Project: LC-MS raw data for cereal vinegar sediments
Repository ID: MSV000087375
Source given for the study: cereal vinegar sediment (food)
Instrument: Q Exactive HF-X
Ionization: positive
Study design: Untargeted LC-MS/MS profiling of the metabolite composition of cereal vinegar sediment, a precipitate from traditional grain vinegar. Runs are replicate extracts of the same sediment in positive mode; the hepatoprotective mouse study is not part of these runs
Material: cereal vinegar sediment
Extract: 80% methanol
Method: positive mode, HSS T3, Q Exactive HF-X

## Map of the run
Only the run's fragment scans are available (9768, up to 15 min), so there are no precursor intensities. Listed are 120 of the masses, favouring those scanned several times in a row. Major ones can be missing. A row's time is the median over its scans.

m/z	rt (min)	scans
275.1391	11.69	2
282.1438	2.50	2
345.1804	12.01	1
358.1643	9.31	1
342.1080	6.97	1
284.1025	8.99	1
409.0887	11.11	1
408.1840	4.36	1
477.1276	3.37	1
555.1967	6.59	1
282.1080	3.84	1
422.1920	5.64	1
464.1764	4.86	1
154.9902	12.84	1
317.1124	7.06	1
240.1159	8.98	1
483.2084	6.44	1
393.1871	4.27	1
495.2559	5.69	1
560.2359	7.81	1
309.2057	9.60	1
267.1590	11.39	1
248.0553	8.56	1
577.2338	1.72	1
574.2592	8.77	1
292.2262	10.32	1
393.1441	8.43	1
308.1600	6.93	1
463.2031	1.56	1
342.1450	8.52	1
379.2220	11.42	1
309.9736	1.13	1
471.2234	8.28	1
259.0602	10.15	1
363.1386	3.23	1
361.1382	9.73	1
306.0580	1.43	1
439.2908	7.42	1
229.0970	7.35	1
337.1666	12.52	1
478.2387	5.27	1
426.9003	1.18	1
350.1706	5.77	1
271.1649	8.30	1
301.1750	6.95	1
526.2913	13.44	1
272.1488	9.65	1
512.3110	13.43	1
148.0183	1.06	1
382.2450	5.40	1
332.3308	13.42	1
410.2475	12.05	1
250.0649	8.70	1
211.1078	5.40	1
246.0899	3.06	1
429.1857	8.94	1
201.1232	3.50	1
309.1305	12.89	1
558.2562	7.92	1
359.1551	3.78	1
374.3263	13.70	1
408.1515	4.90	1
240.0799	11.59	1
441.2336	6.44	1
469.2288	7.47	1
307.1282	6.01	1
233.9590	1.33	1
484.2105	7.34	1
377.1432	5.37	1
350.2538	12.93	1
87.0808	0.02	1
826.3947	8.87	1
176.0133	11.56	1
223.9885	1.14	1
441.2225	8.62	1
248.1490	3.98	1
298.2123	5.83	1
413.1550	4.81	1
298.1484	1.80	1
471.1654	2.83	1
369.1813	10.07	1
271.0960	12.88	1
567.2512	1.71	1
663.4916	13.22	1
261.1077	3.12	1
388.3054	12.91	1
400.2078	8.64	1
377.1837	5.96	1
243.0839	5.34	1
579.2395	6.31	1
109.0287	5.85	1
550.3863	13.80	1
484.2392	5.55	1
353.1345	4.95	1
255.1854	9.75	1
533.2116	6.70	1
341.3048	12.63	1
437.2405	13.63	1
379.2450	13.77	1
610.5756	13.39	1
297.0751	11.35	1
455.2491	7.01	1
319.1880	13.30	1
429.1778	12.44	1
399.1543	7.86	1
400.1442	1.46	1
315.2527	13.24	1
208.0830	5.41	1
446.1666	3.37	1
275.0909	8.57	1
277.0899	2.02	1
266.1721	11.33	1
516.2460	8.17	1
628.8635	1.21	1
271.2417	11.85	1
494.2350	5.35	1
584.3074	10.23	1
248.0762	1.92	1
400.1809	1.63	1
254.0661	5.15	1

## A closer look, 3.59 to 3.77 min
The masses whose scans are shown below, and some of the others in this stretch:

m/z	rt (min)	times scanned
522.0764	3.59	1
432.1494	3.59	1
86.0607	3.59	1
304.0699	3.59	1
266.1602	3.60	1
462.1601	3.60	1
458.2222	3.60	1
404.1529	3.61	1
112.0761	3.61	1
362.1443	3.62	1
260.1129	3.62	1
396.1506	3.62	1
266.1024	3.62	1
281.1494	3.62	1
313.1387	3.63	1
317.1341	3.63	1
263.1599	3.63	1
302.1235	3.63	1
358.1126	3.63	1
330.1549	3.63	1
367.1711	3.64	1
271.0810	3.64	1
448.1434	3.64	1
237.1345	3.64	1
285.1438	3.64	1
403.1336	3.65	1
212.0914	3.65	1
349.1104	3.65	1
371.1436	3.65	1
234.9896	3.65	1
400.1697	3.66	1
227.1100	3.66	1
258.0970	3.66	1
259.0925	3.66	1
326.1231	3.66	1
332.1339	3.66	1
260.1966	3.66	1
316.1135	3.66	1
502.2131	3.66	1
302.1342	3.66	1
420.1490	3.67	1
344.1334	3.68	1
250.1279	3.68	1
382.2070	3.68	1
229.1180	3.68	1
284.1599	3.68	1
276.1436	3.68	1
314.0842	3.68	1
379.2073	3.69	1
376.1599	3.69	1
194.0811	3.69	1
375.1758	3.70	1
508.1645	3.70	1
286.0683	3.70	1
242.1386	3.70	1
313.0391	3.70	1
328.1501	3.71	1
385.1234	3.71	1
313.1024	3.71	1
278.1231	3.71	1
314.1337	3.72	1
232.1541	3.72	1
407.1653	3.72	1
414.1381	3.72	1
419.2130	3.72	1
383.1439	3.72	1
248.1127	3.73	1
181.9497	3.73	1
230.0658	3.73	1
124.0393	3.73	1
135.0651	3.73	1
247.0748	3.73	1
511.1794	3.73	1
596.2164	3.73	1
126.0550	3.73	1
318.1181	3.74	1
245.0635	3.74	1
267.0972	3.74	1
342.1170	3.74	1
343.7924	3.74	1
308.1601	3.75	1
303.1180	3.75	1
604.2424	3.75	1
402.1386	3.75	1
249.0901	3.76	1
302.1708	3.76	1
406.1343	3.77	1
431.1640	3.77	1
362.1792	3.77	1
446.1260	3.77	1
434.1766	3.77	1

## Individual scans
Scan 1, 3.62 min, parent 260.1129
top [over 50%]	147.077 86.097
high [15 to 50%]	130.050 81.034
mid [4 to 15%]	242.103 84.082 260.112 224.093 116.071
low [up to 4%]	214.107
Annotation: Best ion formula, uncertain: C11H18NO6+. Confidence 0.65.
Annotated peaks: 81.034: C5H5O+ (loss of C6H13NO5) | 84.082: C5H10N+ (loss of C6H8O6) | 86.097: C5H12N+ (loss of C6H6O6) | 116.071: C5H10NO2+ (loss of C6H8O4) | 130.050: C5H8NO3+ (loss of C6H10O3) | 224.093: C11H14NO4+ (loss of 2 H2O) | 242.103: C11H16NO5+ (loss of H2O) | 260.112: C11H18NO6+ precursor

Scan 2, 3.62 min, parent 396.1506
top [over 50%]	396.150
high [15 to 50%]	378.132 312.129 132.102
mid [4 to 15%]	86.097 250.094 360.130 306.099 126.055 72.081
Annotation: Precursor loses 2 H2O to 360.130, C6H10O4 to 250.094. Small ions: 132.102 C6H14NO2+, 126.055 C6H8NO2+, 86.097 C5H12N+, 72.081 C4H10N+.

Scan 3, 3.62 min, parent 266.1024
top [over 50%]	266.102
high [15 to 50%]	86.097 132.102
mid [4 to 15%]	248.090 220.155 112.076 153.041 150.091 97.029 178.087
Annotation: Best ion formula, uncertain: C13H16NO5+. Confidence 0.52.
Annotated peaks: 86.097: C5H12N+ (loss of C8H4O5) | 97.029: C5H5O2+ (loss of C8H11NO3) | 112.076: C6H10NO+ (loss of C7H6O4) | 150.091: C9H12NO+ (loss of C4H4O4) | 178.087: C10H12NO2+ (loss of C3H4O3) | 266.102: C13H16NO5+ precursor

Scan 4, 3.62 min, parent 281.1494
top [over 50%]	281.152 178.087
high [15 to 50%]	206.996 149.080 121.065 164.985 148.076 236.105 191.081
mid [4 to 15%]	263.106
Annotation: Small ions: 148.076 C9H10NO+, 121.065 C8H9O+.

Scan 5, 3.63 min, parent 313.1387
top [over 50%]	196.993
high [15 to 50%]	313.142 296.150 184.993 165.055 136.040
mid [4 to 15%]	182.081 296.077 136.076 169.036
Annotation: Small ions: 136.076 C8H10NO+.

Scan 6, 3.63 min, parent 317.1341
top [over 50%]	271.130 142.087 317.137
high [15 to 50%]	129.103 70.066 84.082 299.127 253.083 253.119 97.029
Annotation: Best ion formula, uncertain: C13H21N2O7+. This ion alone may not settle the call. Confidence 0.85.
Annotated peaks: 70.066: C4H8N+ | 84.082: C5H10N+ | 97.029: C5H5O2+ | 129.103: C6H13N2O+ (loss of C7H8O6) | 142.087: C7H12NO2+ (loss of C6H9NO5) | 253.083: C11H13N2O5+ | 253.119: C12H17N2O4+ (loss of CH2O2 + H2O) | 271.130: C12H19N2O5+ (loss of CH2O2) | 317.137: C13H21N2O7+ precursor

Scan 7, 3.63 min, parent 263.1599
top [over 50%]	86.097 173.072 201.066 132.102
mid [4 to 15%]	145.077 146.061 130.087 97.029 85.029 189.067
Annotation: Small ions: 145.077 C9H9N2+, 132.102 C6H14NO2+, 130.087 C6H12NO2+, 86.097 C5H12N+, 85.029 C4H5O2+.

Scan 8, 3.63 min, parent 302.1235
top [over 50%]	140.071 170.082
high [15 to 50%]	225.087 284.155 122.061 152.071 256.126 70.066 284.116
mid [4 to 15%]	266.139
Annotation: Precursor loses H2O to 284.116, C5H8O4 to 170.082, C6H10O5 to 140.071, C6H12O6 to 122.061. Small ions: 170.082 C8H12NO3+, 152.071 C8H10NO2+, 140.071 C7H10NO2+, 122.061 C7H8NO+, 70.066 C4H8N+.

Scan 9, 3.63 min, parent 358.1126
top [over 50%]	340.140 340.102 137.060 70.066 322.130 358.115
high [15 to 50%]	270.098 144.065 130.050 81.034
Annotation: Small ions: 130.050 C5H8NO3+, 81.034 C5H5O+, 70.066 C4H8N+.

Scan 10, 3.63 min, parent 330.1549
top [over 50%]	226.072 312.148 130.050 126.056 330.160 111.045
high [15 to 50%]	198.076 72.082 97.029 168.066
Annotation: Likely formula C15H23NO7 ([M+H]+, ion C15H24NO7+). Confidence 0.81.
Annotated peaks: 72.082: C4H10N+ | 97.029: C5H5O2+ | 111.045: C6H7O2+ | 126.056: C6H8NO2+ | 130.050: C5H8NO3+ | 168.066: C8H10NO3+ (loss of C7H14O4) | 198.076: C9H12NO4+ (loss of C6H12O3) | 226.072: C10H12NO5+ (loss of C5H12O2) | 330.160: C15H24NO7+ precursor

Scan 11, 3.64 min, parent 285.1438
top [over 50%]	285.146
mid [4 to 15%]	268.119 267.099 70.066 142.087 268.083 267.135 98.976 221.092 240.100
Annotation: The ion is C13H21N2O5+. Confidence 0.96.
Annotated peaks: 70.066: C4H8N+ | 142.087: C7H12NO2+ (loss of C6H9NO3) | 221.092: C11H13N2O3+ | 240.100: C12H16O5+• | 267.135: C13H19N2O4+ (loss of H2O) | 268.119: C13H18NO5+ (loss of NH3) | 285.146: C13H21N2O5+ precursor

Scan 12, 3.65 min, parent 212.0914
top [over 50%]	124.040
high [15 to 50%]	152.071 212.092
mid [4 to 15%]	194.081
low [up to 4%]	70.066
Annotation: The ion is C10H14NO4+. Confidence 1.00.
Annotated peaks: 124.040: C6H6NO2+ (loss of C4H8O2) | 152.071: C8H10NO2+ (loss of C2H4O2) | 194.081: C10H12NO3+ (loss of H2O) | 212.092: C10H14NO4+ precursor

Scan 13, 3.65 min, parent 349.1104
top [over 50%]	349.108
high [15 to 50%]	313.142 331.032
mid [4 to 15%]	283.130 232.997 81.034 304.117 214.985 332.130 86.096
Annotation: Small ions: 86.096 C5H12N+, 81.034 C5H5O+.

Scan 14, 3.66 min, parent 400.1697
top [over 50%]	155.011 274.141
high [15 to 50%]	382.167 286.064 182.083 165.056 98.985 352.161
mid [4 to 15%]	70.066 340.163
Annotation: Small ions: 70.066 C4H8N+.

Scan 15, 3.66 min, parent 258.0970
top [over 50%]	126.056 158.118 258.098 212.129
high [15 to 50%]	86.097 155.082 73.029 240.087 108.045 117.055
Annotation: Likely formula C11H15NO6 ([M+H]+, ion C11H16NO6+). Confidence 0.96.
Annotated peaks: 73.029: C3H5O2+ (loss of C8H11NO4) | 86.097: C5H12N+ (loss of C6H4O6) | 108.045: C6H6NO+ (loss of C5H10O5) | 117.055: C5H9O3+ (loss of C6H7NO3) | 126.056: C6H8NO2+ (loss of C5H8O4) | 158.118: C8H16NO2+ (loss of C3O4) | 240.087: C11H14NO5+ (loss of H2O) | 258.098: C11H16NO6+ precursor

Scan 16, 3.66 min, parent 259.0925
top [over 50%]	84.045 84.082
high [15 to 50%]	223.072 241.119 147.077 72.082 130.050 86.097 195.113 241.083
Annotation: The ion is C10H15N2O6+. Confidence 0.98.
Annotated peaks: 72.082: C4H10N+ (loss of C6H5NO6) | 84.045: C4H6NO+ (loss of C6H9NO5) | 84.082: C5H10N+ (loss of C5H5NO6) | 86.097: C5H12N+ (loss of C5H3NO6) | 130.050: C5H8NO3+ (loss of C5H7NO3) | 147.077: C5H11N2O3+ (loss of C5H4O3) | 223.072: C10H11N2O4+ (loss of 2 H2O) | 241.083: C10H13N2O5+ (loss of H2O)

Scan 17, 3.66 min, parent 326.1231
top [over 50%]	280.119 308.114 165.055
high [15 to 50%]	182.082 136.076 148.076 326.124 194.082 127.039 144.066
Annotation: The ion is C15H20NO7+. Confidence 1.00.
Annotated peaks: 127.039: C6H7O3+ (loss of C9H13NO4) | 136.076: C8H10NO+ (loss of C7H10O6) | 144.066: C6H10NO3+ (loss of C9H10O4) | 148.076: C9H10NO+ (loss of C6H10O6) | 165.055: C9H9O3+ (loss of C6H11NO4) | 182.082: C9H12NO3+ (loss of C6H8O4) | 194.082: C10H12NO3+ (loss of C5H8O4) | 280.119: C14H18NO5+ (loss of CH2O2) | 308.114: C15H18NO6+ (loss of H2O) | 326.124: C15H20NO7+ precursor

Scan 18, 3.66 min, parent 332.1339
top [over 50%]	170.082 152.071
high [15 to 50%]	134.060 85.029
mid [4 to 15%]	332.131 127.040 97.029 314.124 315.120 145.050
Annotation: The ion is C14H22NO8+. Confidence 1.00.
Annotated peaks: 85.029: C4H5O2+ | 97.029: C5H5O2+ | 127.040: C6H7O3+ | 134.060: C8H8NO+ (loss of C6H14O7) | 145.050: C6H9O4+ (loss of C8H13NO4) | 152.071: C8H10NO2+ (loss of C6H12O6) | 170.082: C8H12NO3+ (loss of C6H10O5) | 314.124: C14H20NO7+ (loss of H2O) | 332.131: C14H22NO8+ precursor

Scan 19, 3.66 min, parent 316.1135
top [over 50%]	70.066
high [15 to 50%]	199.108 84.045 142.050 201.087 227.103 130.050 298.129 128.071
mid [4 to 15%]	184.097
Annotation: C12H18N3O7+ fits the precursor's mass; [M+H]+ of C12H17N3O7. Structure not assigned.
Annotated peaks: 70.066: C4H8N+ | 84.045: C4H6NO+ | 128.071: C6H10NO2+ (loss of C6H8N2O5) | 130.050: C5H8NO3+ (loss of C7H10N2O4) | 142.050: C6H8NO3+ (loss of C6H10N2O4) | 184.097: C9H14NO3+ (loss of C3H4N2O4) | 199.108: C9H15N2O3+ (loss of C3H3NO4) | 201.087: C8H13N2O4+ (loss of C4H5NO3) | 227.103: C10H15N2O4+ (loss of C2H3NO3)

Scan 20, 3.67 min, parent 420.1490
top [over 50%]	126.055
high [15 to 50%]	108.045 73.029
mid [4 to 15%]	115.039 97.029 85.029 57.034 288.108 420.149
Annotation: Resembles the [M+H]+ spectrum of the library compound (Cc1occc(=O)c1OC1OC(COC2OCC(O)(CO)C2O)C(O)C(O)C1O, m/z 421.1341); the precursor differs by +HN -O. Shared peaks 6, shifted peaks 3. Likely C17H25NO11, observed as [M+H]+. The link is tentative.
Annotated peaks: 57.034: C3H5O+ | 85.029: C4H5O2+ | 97.029: C5H5O2+ | 108.045: C6H6NO+ | 115.039: C5H7O3+ | 126.055: C6H8NO2+ | 288.108: C12H18NO7+ (loss of C5H8O4) | 420.149: C17H26NO11+ precursor

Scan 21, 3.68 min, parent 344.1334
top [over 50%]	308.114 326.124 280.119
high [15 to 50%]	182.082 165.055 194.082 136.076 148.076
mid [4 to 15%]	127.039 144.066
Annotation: The ion is C15H22NO8+. Confidence 1.00.
Annotated peaks: 127.039: C6H7O3+ | 136.076: C8H10NO+ | 144.066: C6H10NO3+ | 148.076: C9H10NO+ (loss of C6H12O7) | 165.055: C9H9O3+ (loss of C6H13NO5) | 182.082: C9H12NO3+ (loss of C6H10O5) | 194.082: C10H12NO3+ (loss of C5H10O5) | 280.119: C14H18NO5+ (loss of CH2O2 + H2O) | 308.114: C15H18NO6+ (loss of 2 H2O) | 326.124: C15H20NO7+ (loss of H2O)

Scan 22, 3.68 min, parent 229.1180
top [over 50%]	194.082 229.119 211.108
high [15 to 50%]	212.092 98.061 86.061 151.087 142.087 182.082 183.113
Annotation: The ion is C10H17N2O4+. Confidence 1.00.
Annotated peaks: 86.061: C4H8NO+ (loss of C6H9NO3) | 98.061: C5H8NO+ (loss of C5H9NO3) | 142.087: C7H12NO2+ (loss of C3H5NO2) | 151.087: C8H11N2O+ (loss of C2H6O3) | 182.082: C9H12NO3+ (loss of CH5NO) | 183.113: C9H15N2O2+ (loss of CH2O2) | 194.082: C10H12NO3+ (loss of H2O + NH3) | 211.108: C10H15N2O3+ (loss of H2O) | 212.092: C10H14NO4+ (loss of NH3) | 229.119: C10H17N2O4+ precursor

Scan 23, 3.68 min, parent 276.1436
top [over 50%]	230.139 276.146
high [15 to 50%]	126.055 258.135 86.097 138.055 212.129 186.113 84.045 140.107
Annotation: The ion is C12H22NO6+. Confidence 1.00. Class: Carboxylic acids and derivatives.
Annotated peaks: 84.045: C4H6NO+ (loss of C8H16O5) | 86.097: C5H12N+ (loss of C7H10O6) | 126.055: C6H8NO2+ (loss of C6H14O4) | 138.055: C7H8NO2+ | 140.107: C8H14NO+ (loss of C4H8O5) | 186.113: C9H16NO3+ (loss of C3H6O3) | 212.129: C11H18NO3+ (loss of CH2O2 + H2O) | 230.139: C11H20NO4+ (loss of CH2O2) | 258.135: C12H20NO5+ (loss of H2O) | 276.146: C12H22NO6+ precursor

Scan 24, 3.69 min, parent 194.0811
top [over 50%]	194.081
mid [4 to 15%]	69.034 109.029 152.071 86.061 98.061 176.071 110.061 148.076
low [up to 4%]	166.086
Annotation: The ion is C10H12NO3+. Confidence 1.00.
Annotated peaks: 69.034: C4H5O+ (loss of C6H7NO2) | 86.061: C4H8NO+ (loss of C6H4O2) | 98.061: C5H8NO+ (loss of C5H4O2) | 109.029: C6H5O2+ (loss of C4H7NO) | 110.061: C6H8NO+ (loss of C4H4O2) | 148.076: C9H10NO+ (loss of CH2O2) | 152.071: C8H10NO2+ (loss of C2H2O) | 166.086: C9H12NO2+ (loss of CO) | 176.071: C10H10NO2+ (loss of H2O) | 194.081: C10H12NO3+ precursor

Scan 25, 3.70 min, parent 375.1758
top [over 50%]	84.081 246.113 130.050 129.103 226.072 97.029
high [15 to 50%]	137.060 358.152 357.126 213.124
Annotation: Best ion formula, uncertain: C16H27N2O8+. This ion alone may not settle the call. Confidence 0.79.
Annotated peaks: 84.081: C5H10N+ | 97.029: C5H5O2+ | 129.103: C6H13N2O+ | 130.050: C5H8NO3+ | 137.060: C8H9O2+ | 213.124: C10H17N2O3+ (loss of C6H10O5) | 226.072: C10H12NO5+ (loss of C6H15NO3) | 246.113: C14H16NO3+ | 358.152: C16H24NO8+ (loss of NH3)

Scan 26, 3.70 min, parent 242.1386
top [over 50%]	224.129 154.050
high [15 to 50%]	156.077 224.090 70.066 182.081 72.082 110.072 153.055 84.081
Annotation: The ion is C12H20NO4+. Confidence 1.00.
Annotated peaks: 70.066: C4H8N+ (loss of C8H12O4) | 72.082: C4H10N+ (loss of C8H10O4) | 84.081: C5H10N+ (loss of C7H10O4) | 153.055: C8H9O3+ (loss of C4H11NO) | 154.050: C7H8NO3+ (loss of C5H12O) | 182.081: C9H12NO3+ (loss of C3H8O) | 224.129: C12H18NO3+ (loss of H2O)

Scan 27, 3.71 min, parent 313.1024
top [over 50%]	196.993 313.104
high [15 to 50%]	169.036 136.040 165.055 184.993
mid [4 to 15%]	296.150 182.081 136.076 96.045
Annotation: Small ions: 136.076 C8H10NO+, 96.045 C5H6NO+.

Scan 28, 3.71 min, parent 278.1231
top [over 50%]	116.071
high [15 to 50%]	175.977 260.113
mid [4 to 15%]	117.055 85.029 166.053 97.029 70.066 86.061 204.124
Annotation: Likely formula C11H19NO7 ([M+H]+, ion C11H20NO7+). Confidence 0.95.
Annotated peaks: 70.066: C4H8N+ | 85.029: C4H5O2+ (loss of C7H15NO5) | 86.061: C4H8NO+ (loss of C7H12O6) | 97.029: C5H5O2+ (loss of C6H15NO5) | 116.071: C5H10NO2+ (loss of C6H10O5) | 117.055: C5H9O3+ (loss of C6H11NO4) | 204.124: C9H18NO4+ (loss of C2H2O3)

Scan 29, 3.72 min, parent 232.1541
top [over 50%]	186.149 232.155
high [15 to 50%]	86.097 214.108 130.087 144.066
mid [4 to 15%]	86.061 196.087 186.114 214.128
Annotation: The ion is C11H22NO4+. Confidence 1.00. Class: Carboxylic acids and derivatives.
Annotated peaks: 86.061: C4H8NO+ (loss of C7H14O3) | 86.097: C5H12N+ (loss of C6H10O4) | 130.087: C6H12NO2+ (loss of C5H10O2) | 144.066: C6H10NO3+ (loss of C5H12O) | 186.114: C9H16NO3+ (loss of C2H6O) | 186.149: C10H20NO2+ (loss of CH2O2) | 232.155: C11H22NO4+ precursor

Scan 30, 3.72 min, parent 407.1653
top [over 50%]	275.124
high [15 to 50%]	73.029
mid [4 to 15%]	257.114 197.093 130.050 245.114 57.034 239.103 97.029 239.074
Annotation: Likely formula C16H26N2O10 ([M+H]+, ion C16H27N2O10+). Confidence 0.98.
Annotated peaks: 57.034: C3H5O+ | 73.029: C3H5O2+ | 97.029: C5H5O2+ | 130.050: C5H8NO3+ | 197.093: C9H13N2O3+ | 239.103: C11H15N2O4+ (loss of C5H12O6) | 245.114: C10H17N2O5+ (loss of C6H10O5) | 257.114: C11H17N2O5+ (loss of C5H10O5) | 275.124: C11H19N2O6+ (loss of C5H8O4)

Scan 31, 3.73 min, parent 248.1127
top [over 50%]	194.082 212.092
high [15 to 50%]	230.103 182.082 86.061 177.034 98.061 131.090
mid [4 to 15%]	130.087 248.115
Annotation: Likely formula C10H17NO6 ([M+H]+, ion C10H18NO6+). Confidence 0.84.
Annotated peaks: 86.061: C4H8NO+ (loss of C6H10O5) | 98.061: C5H8NO+ (loss of C5H10O5) | 130.087: C6H12NO2+ (loss of C4H6O4) | 182.082: C9H12NO3+ | 194.082: C10H12NO3+ (loss of 3 H2O) | 212.092: C10H14NO4+ (loss of 2 H2O) | 230.103: C10H16NO5+ (loss of H2O) | 248.115: C10H18NO6+ precursor
Structure candidates for C10H17NO6 [M+H]+, most likely first: 1-[(2,3,4,5-tetrahydroxyoxan-2-yl)methyl]pyrrolidin-2-one, O=C1CCCN1CC1(O)OCC(O)C(O)C1O (24%) | O=C1CCCN1CC1(O)OC(CO)C(O)C1O (in silico) (9%) | something else (67%)

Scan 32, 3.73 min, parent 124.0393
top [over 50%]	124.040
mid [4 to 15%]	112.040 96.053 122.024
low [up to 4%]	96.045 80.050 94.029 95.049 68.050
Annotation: The ion is C6H6NO2+. Confidence 0.92.
Annotated peaks: 68.050: C4H6N+ (loss of C2O2) | 80.050: C5H6N+ (loss of CO2) | 94.029: C5H4NO+ (loss of CH2O) | 96.045: C5H6NO+ (loss of CO) | 124.040: C6H6NO2+ precursor
Structure candidates for C6H5NO2 [M+H]+, most likely first: 5-hydroxypyridine-2-carbaldehyde, O=Cc1ccc(O)cn1 (12%) | something else (88%)

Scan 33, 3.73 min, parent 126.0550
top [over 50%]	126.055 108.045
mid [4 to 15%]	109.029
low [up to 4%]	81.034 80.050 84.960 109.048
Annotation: The ion is C6H8NO2+. Confidence 1.00.
Annotated peaks: 108.045: C6H6NO+ (loss of H2O) | 109.029: C6H5O2+ (loss of NH3) | 126.055: C6H8NO2+ precursor

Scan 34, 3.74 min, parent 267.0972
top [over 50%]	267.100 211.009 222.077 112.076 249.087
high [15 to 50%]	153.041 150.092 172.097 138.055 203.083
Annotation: Best ion formula, uncertain: C12H15N2O5+. Confidence 0.78.
Annotated peaks: 112.076: C6H10NO+ (loss of C6H5NO4) | 138.055: C7H8NO2+ (loss of C5H7NO3) | 150.092: C9H12NO+ (loss of C3H3NO4) | 203.083: C11H11N2O2+ (loss of CH2O2 + H2O) | 222.077: C11H12NO4+ (loss of CH3NO) | 249.087: C12H13N2O4+ (loss of H2O) | 267.100: C12H15N2O5+ precursor
Structure candidates for C12H14N2O5 [M+H]+, most likely first: Acromelic acid C, O=C(O)CC1C(C(=O)O)NCC1c1ccc(=O)[nH]c1 (20%) | something else (80%)

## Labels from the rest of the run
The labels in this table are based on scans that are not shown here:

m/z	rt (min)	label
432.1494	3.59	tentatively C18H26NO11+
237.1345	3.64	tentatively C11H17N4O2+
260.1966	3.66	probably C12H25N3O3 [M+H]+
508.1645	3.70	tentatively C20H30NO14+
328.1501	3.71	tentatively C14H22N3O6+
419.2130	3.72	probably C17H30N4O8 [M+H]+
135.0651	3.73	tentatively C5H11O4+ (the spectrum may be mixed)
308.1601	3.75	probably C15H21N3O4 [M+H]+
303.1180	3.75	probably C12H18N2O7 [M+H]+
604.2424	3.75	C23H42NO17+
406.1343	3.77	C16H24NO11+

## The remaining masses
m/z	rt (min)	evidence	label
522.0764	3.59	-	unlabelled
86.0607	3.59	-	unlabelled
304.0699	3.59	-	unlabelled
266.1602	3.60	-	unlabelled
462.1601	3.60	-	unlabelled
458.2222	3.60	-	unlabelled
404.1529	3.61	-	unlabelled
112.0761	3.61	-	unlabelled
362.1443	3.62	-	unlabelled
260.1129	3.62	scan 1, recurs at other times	tentatively C11H18NO6+ (perhaps background, or a peak's tail)
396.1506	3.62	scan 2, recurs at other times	unlabelled (perhaps background, or a peak's tail)
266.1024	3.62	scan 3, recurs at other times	tentatively C13H16NO5+ (perhaps background, or a peak's tail)
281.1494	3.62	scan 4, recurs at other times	unlabelled (perhaps background, or a peak's tail)
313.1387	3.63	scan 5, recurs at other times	unlabelled (perhaps background, or a peak's tail)
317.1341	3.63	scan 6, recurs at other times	tentatively C13H21N2O7+ (perhaps background, or a peak's tail)
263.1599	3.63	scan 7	unlabelled
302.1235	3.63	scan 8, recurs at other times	unlabelled (perhaps background, or a peak's tail)
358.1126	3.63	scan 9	unlabelled
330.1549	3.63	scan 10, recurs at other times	probably C15H23NO7 [M+H]+ (perhaps background, or a peak's tail)
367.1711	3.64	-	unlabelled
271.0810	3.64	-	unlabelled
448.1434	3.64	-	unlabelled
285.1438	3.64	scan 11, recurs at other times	C13H21N2O5+ (perhaps background, or a peak's tail)
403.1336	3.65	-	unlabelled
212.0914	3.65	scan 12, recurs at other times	C10H14NO4+ (perhaps background, or a peak's tail)
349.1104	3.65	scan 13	unlabelled
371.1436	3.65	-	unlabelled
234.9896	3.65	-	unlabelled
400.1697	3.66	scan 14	unlabelled
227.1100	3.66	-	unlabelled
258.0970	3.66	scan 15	probably C11H15NO6 [M+H]+
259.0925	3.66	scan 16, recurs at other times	C10H15N2O6+ (perhaps background, or a peak's tail)
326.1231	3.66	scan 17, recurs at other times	C15H20NO7+ (perhaps background, or a peak's tail)
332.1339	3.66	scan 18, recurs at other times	C14H22NO8+ (perhaps background, or a peak's tail)
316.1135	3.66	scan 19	probably C12H17N3O7 [M+H]+
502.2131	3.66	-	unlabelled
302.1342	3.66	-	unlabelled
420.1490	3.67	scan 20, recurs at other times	probably C17H25NO11 [M+H]+ (perhaps background, or a peak's tail)
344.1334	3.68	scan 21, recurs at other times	C15H22NO8+ (perhaps background, or a peak's tail)
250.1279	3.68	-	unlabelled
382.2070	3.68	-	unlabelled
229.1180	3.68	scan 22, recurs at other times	C10H17N2O4+ (perhaps background, or a peak's tail)
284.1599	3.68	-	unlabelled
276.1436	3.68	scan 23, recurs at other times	C12H22NO6+ (perhaps background, or a peak's tail)
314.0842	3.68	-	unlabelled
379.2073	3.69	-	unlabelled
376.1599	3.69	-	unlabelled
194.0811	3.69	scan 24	C10H12NO3+
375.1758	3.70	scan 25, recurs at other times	tentatively C16H27N2O8+ (perhaps background, or a peak's tail)
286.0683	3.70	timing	probably [M+K]+ of the molecule that gives 248.1127 (C10H17NO6)
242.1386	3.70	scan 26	C12H20NO4+
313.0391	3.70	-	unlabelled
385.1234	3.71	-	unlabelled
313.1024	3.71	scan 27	unlabelled
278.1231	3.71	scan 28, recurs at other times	probably C11H19NO7 [M+H]+ (perhaps background, or a peak's tail)
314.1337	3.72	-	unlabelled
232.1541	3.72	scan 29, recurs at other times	C11H22NO4+ (perhaps background, or a peak's tail)
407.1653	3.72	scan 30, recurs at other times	probably C16H26N2O10 [M+H]+ (perhaps background, or a peak's tail)
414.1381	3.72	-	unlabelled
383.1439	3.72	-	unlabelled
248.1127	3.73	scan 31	probably C10H17NO6 [M+H]+
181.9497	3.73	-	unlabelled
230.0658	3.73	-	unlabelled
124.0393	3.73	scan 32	C6H6NO2+
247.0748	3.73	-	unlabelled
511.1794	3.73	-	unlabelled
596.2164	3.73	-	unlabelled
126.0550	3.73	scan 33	C6H8NO2+
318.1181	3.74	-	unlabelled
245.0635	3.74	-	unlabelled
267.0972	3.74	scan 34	tentatively C12H15N2O5+
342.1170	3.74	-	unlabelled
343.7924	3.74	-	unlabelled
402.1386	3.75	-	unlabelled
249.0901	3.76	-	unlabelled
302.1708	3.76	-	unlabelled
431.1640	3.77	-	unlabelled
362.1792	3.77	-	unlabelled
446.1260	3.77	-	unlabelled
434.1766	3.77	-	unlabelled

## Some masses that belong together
- At 3.73 min, 2 masses probably come from one molecule, C10H17NO6: 248.1127 [M+H]+ and 286.0683 [M+K]+.